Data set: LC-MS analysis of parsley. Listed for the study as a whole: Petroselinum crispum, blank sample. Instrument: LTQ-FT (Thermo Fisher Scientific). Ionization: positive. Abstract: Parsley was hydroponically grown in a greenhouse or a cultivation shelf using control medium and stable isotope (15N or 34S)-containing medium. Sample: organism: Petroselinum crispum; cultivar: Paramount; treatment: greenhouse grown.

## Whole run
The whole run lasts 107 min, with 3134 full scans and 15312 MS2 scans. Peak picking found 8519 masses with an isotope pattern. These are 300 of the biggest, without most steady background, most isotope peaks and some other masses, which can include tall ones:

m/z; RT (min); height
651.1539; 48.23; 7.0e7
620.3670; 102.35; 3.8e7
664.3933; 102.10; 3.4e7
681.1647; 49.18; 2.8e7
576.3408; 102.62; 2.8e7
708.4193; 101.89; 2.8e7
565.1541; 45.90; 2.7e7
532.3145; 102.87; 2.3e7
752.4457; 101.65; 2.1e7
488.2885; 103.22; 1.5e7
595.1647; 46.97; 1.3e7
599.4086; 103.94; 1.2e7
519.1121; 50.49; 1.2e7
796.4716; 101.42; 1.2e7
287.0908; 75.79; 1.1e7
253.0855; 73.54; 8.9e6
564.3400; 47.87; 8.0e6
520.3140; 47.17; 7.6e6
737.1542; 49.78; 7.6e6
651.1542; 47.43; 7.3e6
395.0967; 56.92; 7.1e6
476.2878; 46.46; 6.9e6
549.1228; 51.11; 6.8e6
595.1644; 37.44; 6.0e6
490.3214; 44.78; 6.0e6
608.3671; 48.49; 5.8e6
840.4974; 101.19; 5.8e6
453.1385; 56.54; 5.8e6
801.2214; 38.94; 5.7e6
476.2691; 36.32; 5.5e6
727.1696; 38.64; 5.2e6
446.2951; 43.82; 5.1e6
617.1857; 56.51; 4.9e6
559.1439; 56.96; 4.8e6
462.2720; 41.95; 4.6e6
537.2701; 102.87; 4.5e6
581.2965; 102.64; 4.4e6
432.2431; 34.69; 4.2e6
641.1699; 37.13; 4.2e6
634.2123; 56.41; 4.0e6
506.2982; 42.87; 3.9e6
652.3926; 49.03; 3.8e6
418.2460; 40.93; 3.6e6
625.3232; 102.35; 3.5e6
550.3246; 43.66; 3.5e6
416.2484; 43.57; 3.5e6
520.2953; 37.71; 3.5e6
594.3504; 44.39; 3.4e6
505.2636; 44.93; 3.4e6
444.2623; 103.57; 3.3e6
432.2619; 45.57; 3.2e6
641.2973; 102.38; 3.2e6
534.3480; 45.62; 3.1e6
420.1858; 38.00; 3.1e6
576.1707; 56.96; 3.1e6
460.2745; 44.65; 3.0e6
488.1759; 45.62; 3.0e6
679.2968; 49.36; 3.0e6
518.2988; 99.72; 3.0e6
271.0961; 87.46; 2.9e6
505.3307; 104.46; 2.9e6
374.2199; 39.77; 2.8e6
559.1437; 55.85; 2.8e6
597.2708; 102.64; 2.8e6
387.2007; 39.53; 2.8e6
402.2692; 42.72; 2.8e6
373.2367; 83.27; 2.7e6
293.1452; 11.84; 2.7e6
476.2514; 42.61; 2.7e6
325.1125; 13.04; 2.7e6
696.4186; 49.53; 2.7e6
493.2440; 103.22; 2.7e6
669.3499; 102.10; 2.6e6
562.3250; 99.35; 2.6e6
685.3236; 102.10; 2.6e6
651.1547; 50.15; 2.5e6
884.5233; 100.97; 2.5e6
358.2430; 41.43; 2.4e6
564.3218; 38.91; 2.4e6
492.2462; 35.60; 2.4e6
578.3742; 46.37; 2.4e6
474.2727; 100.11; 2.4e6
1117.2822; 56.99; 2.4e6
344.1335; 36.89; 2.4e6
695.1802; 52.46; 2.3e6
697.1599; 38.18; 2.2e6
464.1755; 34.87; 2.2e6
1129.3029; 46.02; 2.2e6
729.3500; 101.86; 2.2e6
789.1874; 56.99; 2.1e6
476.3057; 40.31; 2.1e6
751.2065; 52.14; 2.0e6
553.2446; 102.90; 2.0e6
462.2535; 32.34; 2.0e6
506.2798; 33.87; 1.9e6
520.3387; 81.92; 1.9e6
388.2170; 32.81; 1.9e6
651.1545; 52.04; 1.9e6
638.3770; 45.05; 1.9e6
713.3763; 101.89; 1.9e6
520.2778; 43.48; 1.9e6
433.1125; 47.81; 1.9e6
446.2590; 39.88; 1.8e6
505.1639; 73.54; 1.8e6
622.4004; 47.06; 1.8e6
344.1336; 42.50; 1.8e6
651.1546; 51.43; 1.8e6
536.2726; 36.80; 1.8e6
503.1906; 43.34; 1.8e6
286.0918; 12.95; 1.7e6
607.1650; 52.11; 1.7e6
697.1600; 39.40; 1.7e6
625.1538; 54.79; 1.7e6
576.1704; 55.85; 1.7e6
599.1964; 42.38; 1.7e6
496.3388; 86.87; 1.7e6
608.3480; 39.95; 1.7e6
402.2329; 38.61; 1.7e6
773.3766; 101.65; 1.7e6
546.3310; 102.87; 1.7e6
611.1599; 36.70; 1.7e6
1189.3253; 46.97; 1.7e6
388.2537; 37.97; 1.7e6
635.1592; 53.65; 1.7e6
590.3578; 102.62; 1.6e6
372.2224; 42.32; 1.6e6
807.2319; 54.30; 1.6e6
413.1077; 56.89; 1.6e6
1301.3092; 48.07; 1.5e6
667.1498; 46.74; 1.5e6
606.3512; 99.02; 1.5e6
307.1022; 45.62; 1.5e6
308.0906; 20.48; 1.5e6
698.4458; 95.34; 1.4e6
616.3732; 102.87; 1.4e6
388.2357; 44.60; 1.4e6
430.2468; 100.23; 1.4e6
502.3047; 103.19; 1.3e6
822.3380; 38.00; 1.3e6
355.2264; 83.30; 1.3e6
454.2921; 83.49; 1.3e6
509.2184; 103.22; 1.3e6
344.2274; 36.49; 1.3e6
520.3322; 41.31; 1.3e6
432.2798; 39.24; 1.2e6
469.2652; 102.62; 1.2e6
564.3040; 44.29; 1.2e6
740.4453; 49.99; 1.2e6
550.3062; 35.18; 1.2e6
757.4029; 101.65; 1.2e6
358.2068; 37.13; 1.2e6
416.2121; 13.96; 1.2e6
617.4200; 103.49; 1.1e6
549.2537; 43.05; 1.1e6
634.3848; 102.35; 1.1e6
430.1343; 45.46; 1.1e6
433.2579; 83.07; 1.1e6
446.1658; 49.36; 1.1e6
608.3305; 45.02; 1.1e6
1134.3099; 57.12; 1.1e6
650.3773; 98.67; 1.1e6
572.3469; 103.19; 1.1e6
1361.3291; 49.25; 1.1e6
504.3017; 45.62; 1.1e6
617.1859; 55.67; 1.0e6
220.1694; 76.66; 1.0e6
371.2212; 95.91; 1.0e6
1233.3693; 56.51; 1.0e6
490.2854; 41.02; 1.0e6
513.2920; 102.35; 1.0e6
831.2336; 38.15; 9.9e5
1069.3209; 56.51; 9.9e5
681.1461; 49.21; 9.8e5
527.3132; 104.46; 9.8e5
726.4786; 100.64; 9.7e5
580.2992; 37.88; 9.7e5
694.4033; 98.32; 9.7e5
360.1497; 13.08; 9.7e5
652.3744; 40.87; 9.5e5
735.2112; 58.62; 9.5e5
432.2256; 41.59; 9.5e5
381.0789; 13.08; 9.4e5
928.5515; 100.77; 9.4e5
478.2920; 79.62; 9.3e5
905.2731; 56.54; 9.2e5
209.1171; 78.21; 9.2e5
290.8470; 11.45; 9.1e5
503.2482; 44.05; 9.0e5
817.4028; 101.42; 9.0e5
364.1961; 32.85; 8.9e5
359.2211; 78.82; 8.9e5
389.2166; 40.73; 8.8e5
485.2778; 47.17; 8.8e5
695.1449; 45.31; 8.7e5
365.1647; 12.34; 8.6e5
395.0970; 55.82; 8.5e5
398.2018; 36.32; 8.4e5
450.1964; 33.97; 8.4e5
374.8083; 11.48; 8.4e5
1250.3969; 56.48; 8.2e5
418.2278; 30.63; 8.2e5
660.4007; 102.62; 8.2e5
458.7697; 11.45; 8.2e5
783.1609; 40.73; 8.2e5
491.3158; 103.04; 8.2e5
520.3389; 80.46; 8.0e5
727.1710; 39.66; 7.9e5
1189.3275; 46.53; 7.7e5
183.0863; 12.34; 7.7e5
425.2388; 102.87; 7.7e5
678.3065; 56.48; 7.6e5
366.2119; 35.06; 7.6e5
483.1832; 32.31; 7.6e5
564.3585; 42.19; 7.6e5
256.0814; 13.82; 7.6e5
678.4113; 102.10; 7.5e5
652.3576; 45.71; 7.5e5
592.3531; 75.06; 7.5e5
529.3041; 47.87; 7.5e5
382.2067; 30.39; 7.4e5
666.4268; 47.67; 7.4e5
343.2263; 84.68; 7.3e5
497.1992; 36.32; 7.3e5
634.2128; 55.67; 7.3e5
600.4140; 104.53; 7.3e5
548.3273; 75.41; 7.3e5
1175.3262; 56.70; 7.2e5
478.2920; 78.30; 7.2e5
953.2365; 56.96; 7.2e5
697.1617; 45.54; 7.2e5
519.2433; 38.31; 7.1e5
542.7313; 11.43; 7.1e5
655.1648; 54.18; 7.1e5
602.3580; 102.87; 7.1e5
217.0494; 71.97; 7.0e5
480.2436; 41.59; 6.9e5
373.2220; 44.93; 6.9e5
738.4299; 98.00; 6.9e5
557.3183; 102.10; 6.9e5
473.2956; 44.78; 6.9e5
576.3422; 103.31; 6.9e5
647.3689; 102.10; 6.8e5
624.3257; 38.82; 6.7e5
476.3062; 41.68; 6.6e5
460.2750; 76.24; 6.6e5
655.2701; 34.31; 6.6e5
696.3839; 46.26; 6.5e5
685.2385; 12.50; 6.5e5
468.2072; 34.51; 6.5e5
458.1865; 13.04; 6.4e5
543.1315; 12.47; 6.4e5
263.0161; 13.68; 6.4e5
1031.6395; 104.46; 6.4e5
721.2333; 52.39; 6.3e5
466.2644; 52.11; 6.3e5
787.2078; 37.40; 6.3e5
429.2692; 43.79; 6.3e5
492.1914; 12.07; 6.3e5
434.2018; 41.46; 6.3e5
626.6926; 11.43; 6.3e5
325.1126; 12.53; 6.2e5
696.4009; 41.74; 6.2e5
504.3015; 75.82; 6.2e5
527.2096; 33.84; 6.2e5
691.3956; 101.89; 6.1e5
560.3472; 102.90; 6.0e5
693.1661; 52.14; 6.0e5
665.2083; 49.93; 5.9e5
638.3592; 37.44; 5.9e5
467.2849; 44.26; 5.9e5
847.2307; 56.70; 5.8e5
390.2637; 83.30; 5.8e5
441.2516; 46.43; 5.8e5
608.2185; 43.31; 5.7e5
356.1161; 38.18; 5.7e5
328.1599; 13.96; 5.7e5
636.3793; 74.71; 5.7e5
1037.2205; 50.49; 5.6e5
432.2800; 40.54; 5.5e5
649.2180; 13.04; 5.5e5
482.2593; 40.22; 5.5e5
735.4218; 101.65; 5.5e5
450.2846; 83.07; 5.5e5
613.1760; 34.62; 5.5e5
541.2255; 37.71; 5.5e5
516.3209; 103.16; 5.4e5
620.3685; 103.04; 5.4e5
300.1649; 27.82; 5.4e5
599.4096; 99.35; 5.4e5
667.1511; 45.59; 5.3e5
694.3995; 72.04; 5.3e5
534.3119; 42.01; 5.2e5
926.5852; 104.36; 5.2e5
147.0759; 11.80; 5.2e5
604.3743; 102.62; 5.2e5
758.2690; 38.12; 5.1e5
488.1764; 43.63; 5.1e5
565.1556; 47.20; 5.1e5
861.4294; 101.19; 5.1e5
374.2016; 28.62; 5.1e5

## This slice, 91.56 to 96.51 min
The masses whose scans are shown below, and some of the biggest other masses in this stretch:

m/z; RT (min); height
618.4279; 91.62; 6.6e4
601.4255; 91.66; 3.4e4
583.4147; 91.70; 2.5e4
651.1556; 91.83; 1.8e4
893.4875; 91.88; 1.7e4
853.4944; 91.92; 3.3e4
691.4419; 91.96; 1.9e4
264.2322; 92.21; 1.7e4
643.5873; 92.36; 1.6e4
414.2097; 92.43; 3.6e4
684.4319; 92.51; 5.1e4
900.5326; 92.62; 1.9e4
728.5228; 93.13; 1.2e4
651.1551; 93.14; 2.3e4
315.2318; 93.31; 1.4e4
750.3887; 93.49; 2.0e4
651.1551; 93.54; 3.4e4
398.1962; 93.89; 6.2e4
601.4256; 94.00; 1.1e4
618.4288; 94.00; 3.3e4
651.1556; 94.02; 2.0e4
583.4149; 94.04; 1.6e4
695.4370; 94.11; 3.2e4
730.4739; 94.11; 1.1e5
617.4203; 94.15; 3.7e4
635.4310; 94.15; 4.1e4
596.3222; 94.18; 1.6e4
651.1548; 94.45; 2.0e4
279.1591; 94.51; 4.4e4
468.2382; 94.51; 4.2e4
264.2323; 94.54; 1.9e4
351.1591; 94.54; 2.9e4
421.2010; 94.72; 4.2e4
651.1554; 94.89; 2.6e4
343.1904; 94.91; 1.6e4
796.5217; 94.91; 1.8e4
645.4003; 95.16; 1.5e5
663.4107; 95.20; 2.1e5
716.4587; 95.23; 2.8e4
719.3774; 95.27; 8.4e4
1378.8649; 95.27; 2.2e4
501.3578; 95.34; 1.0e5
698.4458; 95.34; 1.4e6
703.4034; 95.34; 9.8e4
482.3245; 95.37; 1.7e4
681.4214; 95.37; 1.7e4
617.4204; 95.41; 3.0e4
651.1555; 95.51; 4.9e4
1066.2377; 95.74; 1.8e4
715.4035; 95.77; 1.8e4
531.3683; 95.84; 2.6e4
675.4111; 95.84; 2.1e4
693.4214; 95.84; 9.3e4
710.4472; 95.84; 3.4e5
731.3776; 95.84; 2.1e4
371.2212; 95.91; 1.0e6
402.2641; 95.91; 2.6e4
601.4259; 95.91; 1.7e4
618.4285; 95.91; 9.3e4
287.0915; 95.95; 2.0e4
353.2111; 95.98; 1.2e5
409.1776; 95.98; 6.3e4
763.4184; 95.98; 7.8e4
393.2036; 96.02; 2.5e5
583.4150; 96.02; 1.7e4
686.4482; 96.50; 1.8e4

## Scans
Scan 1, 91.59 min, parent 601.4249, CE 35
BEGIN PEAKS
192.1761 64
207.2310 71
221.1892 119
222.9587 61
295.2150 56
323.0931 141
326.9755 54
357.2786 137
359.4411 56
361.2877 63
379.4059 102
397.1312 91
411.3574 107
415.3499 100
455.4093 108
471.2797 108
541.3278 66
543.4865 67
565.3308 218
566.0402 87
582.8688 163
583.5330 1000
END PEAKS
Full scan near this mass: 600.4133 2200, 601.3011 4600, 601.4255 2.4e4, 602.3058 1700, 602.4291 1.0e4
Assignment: Best ion formula, uncertain: C40H57O4+. Some main peaks are unassigned, so the spectrum may be mixed.

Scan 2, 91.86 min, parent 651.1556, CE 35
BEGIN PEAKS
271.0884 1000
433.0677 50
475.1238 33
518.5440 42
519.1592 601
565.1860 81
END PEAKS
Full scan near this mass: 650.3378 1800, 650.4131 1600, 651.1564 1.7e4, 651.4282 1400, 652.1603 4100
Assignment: Candidate ion formulas, none certain: C37H26F3N2O4S+ 0.31.

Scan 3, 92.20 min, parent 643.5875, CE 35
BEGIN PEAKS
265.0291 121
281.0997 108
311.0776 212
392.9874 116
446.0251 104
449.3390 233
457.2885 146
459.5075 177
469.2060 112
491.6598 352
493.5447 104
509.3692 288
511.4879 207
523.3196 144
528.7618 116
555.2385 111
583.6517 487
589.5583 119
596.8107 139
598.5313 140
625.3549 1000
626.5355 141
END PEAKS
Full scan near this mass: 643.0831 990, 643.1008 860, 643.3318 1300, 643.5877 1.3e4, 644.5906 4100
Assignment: Mass differences fit C2H7N to 598.5313, 3 H2O to 589.5583.

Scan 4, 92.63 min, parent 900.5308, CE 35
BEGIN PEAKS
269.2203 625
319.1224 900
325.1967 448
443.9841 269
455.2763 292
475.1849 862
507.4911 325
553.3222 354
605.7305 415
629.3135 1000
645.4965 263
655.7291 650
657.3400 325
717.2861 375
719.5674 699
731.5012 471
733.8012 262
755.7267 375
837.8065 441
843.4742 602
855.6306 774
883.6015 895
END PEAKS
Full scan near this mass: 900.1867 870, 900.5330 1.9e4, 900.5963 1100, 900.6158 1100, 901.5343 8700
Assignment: Best ion formula, uncertain: C46H78NO16+.

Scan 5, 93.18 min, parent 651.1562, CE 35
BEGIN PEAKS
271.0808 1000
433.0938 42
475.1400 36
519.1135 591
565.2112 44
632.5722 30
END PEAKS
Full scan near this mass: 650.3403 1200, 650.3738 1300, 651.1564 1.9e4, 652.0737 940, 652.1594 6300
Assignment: Mass differences fit C5H8O4 to 519.1135. Candidate ion formulas, none certain: C29H31O17+ 0.78. Top candidate: [M+H]+ of C29H30O17. If C29H31O17+: assigned product ions: 519.1135 C24H23O13+, 271.0808 C12H15O7+.

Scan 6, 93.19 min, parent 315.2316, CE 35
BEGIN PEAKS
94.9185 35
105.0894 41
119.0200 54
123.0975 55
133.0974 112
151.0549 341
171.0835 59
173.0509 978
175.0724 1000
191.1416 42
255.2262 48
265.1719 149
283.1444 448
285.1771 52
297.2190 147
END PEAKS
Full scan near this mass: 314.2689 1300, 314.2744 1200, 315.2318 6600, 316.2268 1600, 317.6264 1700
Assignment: Not annotated.

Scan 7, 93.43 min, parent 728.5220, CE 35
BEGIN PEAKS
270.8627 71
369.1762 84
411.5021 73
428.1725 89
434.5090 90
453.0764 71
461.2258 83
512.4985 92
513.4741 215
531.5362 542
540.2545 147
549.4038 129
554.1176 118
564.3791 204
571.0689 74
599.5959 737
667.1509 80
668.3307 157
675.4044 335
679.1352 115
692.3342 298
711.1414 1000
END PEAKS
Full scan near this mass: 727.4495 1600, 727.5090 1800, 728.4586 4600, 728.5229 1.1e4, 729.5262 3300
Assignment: Best ion formula, uncertain: C40H75NO8P+. Some main peaks are unassigned, so the spectrum may be mixed.

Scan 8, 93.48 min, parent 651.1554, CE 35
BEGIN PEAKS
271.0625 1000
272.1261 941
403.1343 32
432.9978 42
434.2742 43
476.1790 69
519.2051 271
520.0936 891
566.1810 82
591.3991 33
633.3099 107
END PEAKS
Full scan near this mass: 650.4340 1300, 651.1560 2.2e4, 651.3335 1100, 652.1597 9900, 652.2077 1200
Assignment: Candidate ion formulas, none certain: C37H26F3N2O4S+ 0.36.

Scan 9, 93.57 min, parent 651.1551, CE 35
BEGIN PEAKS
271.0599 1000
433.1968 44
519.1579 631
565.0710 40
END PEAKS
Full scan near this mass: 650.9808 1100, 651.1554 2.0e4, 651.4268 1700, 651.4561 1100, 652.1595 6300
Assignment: Candidate ion formulas, none certain: C21H37N2O17P2+ 0.21.

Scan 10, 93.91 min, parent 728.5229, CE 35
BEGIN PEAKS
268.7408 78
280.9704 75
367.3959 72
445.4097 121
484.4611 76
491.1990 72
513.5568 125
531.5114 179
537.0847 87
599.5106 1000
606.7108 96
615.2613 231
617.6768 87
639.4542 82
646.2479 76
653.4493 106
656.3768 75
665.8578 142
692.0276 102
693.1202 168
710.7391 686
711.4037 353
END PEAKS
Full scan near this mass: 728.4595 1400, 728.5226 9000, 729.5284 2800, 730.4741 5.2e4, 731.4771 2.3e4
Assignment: Best ion formula, uncertain: C40H75NO8P+. Some main peaks are unassigned, so the spectrum may be mixed.

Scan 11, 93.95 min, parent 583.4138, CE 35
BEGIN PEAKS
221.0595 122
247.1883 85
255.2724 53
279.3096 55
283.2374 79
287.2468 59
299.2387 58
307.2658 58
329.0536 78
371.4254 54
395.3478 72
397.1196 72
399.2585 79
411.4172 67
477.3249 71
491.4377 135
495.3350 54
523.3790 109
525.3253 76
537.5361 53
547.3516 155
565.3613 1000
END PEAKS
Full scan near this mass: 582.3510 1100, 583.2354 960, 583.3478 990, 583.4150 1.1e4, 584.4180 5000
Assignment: Best ion formula, uncertain: C40H55O3+. This ion alone may not settle the call. Some main peaks are unassigned, so the spectrum may be mixed.

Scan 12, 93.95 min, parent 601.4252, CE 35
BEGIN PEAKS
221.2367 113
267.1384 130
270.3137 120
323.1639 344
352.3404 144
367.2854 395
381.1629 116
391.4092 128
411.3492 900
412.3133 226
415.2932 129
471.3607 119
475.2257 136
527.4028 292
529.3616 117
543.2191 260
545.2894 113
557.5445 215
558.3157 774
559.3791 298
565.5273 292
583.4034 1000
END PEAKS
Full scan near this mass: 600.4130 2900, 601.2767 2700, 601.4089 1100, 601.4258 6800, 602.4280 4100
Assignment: Best ion formula, uncertain: C40H57O4+. This scan alone may not settle the call. Some main peaks are unassigned, so the spectrum may be mixed.

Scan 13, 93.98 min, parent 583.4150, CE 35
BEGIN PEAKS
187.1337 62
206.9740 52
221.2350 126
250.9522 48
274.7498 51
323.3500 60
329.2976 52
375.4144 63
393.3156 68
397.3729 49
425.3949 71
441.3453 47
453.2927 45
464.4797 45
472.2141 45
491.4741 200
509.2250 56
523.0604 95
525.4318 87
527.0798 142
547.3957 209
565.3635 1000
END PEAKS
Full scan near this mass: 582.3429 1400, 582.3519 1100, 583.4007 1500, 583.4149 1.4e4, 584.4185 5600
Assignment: Best ion formula, uncertain: C40H55O3+. This ion alone may not settle the call. Some main peaks are unassigned, so the spectrum may be mixed.

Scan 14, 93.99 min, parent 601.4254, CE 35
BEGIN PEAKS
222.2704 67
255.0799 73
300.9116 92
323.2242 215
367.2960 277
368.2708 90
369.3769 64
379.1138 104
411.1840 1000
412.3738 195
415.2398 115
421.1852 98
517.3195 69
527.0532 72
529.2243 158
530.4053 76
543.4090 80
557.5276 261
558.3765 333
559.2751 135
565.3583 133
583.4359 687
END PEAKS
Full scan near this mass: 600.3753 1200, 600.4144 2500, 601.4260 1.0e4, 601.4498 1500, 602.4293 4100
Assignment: Best ion formula, uncertain: C40H57O4+. This scan alone may not settle the call. Some main peaks are unassigned, so the spectrum may be mixed.

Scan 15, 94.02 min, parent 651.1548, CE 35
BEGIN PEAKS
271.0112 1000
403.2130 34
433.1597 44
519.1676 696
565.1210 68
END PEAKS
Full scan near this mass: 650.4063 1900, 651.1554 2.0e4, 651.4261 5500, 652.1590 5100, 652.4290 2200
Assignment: Candidate ion formulas, none certain: C21H37N2O17P2+ 0.21; C23H32N4O16P+ 0.12.

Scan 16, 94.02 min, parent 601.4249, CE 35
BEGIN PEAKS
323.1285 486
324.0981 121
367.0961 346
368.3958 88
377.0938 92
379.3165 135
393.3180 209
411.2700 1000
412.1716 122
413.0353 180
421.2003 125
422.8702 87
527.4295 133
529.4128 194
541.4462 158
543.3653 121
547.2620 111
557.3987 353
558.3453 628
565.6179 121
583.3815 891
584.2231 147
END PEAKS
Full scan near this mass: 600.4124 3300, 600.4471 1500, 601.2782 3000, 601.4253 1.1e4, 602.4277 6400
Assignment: Best ion formula, uncertain: C40H57O4+. Some main peaks are unassigned, so the spectrum may be mixed.

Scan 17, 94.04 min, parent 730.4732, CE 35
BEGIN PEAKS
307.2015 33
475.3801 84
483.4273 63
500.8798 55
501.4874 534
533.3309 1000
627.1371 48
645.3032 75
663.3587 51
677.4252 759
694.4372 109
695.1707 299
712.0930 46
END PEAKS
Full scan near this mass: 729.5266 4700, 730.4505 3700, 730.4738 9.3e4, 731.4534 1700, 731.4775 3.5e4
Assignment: Candidate ion formulas, none certain: C38H68NO12+ 0.51. If C38H68NO12+: peaks explained: 677.4252 C38H61O10+, 533.3309 C27H49O10+, 475.3801 C30H51O4+.

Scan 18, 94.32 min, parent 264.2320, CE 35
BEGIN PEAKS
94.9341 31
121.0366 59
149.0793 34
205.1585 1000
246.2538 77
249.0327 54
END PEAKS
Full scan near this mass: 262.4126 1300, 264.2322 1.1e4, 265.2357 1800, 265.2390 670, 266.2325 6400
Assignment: Best ion formula, uncertain: C17H30NO+. Confidence 0.68.
Annotated peaks:
- 205.1585: C14H21O+

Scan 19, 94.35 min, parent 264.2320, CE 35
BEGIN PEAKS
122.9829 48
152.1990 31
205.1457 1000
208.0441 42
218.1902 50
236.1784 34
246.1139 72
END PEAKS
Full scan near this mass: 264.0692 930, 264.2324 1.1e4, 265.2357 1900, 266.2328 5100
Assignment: Candidate ion formulas, none certain: C17H30NO+ 0.48.

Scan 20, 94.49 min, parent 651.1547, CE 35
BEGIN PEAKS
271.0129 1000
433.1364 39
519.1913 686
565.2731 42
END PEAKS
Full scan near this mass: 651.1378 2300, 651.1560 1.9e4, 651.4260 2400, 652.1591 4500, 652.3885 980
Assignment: Candidate ion formulas, none certain: C23H32N4O16P+ 0.13.

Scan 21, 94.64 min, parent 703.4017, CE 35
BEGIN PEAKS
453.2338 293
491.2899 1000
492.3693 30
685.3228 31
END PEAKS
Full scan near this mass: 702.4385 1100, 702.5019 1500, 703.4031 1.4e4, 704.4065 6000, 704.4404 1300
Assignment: Candidate ion formulas, none certain: C34H59N2O13+ 0.09.

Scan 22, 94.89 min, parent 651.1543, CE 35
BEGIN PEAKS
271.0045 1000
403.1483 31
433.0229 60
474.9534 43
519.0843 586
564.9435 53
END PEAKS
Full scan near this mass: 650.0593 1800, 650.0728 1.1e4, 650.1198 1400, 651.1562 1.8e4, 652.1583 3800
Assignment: Candidate ion formulas, none certain: C23H32N4O16P+ 0.15.

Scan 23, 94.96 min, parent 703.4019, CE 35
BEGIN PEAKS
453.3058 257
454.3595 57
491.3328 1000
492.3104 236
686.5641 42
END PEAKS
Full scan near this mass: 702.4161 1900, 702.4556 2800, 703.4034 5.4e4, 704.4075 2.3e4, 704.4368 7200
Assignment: Candidate ion formulas, none certain: C37H60NaO11+ 0.41.

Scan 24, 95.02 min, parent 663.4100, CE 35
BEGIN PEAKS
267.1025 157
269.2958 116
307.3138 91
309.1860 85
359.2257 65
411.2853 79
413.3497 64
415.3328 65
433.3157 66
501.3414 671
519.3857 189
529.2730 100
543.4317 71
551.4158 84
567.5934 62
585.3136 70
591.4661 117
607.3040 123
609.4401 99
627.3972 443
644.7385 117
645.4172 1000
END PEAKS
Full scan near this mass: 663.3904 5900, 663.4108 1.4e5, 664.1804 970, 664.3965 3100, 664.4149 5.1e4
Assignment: Best ion formula, uncertain: C37H59O10+. Some main peaks are unassigned, so the spectrum may be mixed.

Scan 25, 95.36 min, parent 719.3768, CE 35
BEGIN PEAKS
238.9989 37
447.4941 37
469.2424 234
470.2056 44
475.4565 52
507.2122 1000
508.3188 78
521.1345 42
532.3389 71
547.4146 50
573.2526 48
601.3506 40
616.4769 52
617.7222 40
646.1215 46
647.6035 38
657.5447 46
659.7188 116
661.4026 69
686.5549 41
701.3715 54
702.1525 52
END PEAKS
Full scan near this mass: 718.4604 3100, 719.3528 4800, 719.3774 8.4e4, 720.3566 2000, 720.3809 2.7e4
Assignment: Candidate ion formulas, none certain: C34H59N2O12S+ 0.20.

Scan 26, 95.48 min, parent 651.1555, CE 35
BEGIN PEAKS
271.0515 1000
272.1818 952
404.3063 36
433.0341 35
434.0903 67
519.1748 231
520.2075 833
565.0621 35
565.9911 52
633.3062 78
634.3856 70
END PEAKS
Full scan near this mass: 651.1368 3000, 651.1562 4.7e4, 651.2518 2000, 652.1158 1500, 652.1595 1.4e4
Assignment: Candidate ion formulas, none certain: C40H28FN2O2S2+ 0.22.

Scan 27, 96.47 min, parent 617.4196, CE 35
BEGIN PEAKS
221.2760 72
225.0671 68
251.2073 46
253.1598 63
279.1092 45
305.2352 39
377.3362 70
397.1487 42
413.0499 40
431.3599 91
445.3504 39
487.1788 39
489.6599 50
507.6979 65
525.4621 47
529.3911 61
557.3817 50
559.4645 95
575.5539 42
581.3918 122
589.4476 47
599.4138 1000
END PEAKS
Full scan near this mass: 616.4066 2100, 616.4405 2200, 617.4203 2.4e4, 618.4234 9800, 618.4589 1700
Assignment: Best ion formula, uncertain: C40H57O5+.

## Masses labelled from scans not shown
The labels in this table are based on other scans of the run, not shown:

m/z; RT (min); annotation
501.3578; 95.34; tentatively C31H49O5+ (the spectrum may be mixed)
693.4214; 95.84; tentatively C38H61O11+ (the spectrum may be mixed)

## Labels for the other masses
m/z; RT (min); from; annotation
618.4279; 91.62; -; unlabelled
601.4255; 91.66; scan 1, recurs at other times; tentatively C40H57O4+ (the spectrum may be mixed) (perhaps background, or a peak's tail)
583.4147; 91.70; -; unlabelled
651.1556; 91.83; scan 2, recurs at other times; unlabelled (perhaps background, or a peak's tail)
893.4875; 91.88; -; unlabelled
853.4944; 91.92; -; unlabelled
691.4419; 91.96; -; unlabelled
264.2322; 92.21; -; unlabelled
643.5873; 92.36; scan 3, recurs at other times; unlabelled (perhaps background, or a peak's tail)
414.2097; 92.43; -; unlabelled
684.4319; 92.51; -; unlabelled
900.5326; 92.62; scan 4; tentatively C46H78NO16+
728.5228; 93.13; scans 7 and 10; tentatively C40H75NO8P+ (the spectrum may be mixed)
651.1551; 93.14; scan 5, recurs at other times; unlabelled (perhaps background, or a peak's tail)
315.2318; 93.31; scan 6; unlabelled
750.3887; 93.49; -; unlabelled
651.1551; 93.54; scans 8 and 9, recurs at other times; unlabelled (perhaps background, or a peak's tail)
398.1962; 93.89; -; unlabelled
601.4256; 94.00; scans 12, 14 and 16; tentatively C40H57O4+ (the spectrum may be mixed)
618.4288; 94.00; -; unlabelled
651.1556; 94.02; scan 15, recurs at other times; unlabelled (perhaps background, or a peak's tail)
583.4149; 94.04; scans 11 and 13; tentatively C40H55O3+ (the spectrum may be mixed)
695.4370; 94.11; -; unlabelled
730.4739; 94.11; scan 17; unlabelled
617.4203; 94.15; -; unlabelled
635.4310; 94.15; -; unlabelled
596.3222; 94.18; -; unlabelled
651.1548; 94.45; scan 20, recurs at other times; unlabelled (perhaps background, or a peak's tail)
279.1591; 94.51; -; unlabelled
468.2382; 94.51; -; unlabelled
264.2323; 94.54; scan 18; tentatively C17H30NO+
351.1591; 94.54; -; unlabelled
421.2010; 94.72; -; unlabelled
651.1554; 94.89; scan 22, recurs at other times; unlabelled (perhaps background, or a peak's tail)
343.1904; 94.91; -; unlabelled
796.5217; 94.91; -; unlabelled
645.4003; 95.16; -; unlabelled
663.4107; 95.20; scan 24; tentatively C37H59O10+ (the spectrum may be mixed)
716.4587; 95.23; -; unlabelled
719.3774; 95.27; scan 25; unlabelled
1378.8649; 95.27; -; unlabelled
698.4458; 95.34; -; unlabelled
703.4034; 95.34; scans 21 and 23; unlabelled
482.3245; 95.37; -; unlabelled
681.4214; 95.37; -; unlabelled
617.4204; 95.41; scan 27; tentatively C40H57O5+
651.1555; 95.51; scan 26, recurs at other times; unlabelled (perhaps background, or a peak's tail)
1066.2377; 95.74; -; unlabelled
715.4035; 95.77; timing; probably [M+Na]+ of the molecule that gives 693.4214 (tentatively C38H60O11)
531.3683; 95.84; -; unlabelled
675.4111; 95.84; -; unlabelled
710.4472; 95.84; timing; probably [M+NH4]+ of the molecule that gives 693.4214 (tentatively C38H60O11)
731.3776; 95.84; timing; probably [M+K]+ of the molecule that gives 693.4214 (tentatively C38H60O11)
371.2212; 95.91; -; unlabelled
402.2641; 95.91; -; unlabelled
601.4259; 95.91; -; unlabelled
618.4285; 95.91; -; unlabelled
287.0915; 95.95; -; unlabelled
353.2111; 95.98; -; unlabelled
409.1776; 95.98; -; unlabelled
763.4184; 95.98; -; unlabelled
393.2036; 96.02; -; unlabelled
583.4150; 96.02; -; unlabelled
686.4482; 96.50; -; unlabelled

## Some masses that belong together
- At 95.84 min, 4 masses probably come from one molecule, C38H60O11: 693.4214 [M+H]+, 715.4035 [M+Na]+, 710.4472 [M+NH4]+ and 731.3776 [M+K]+.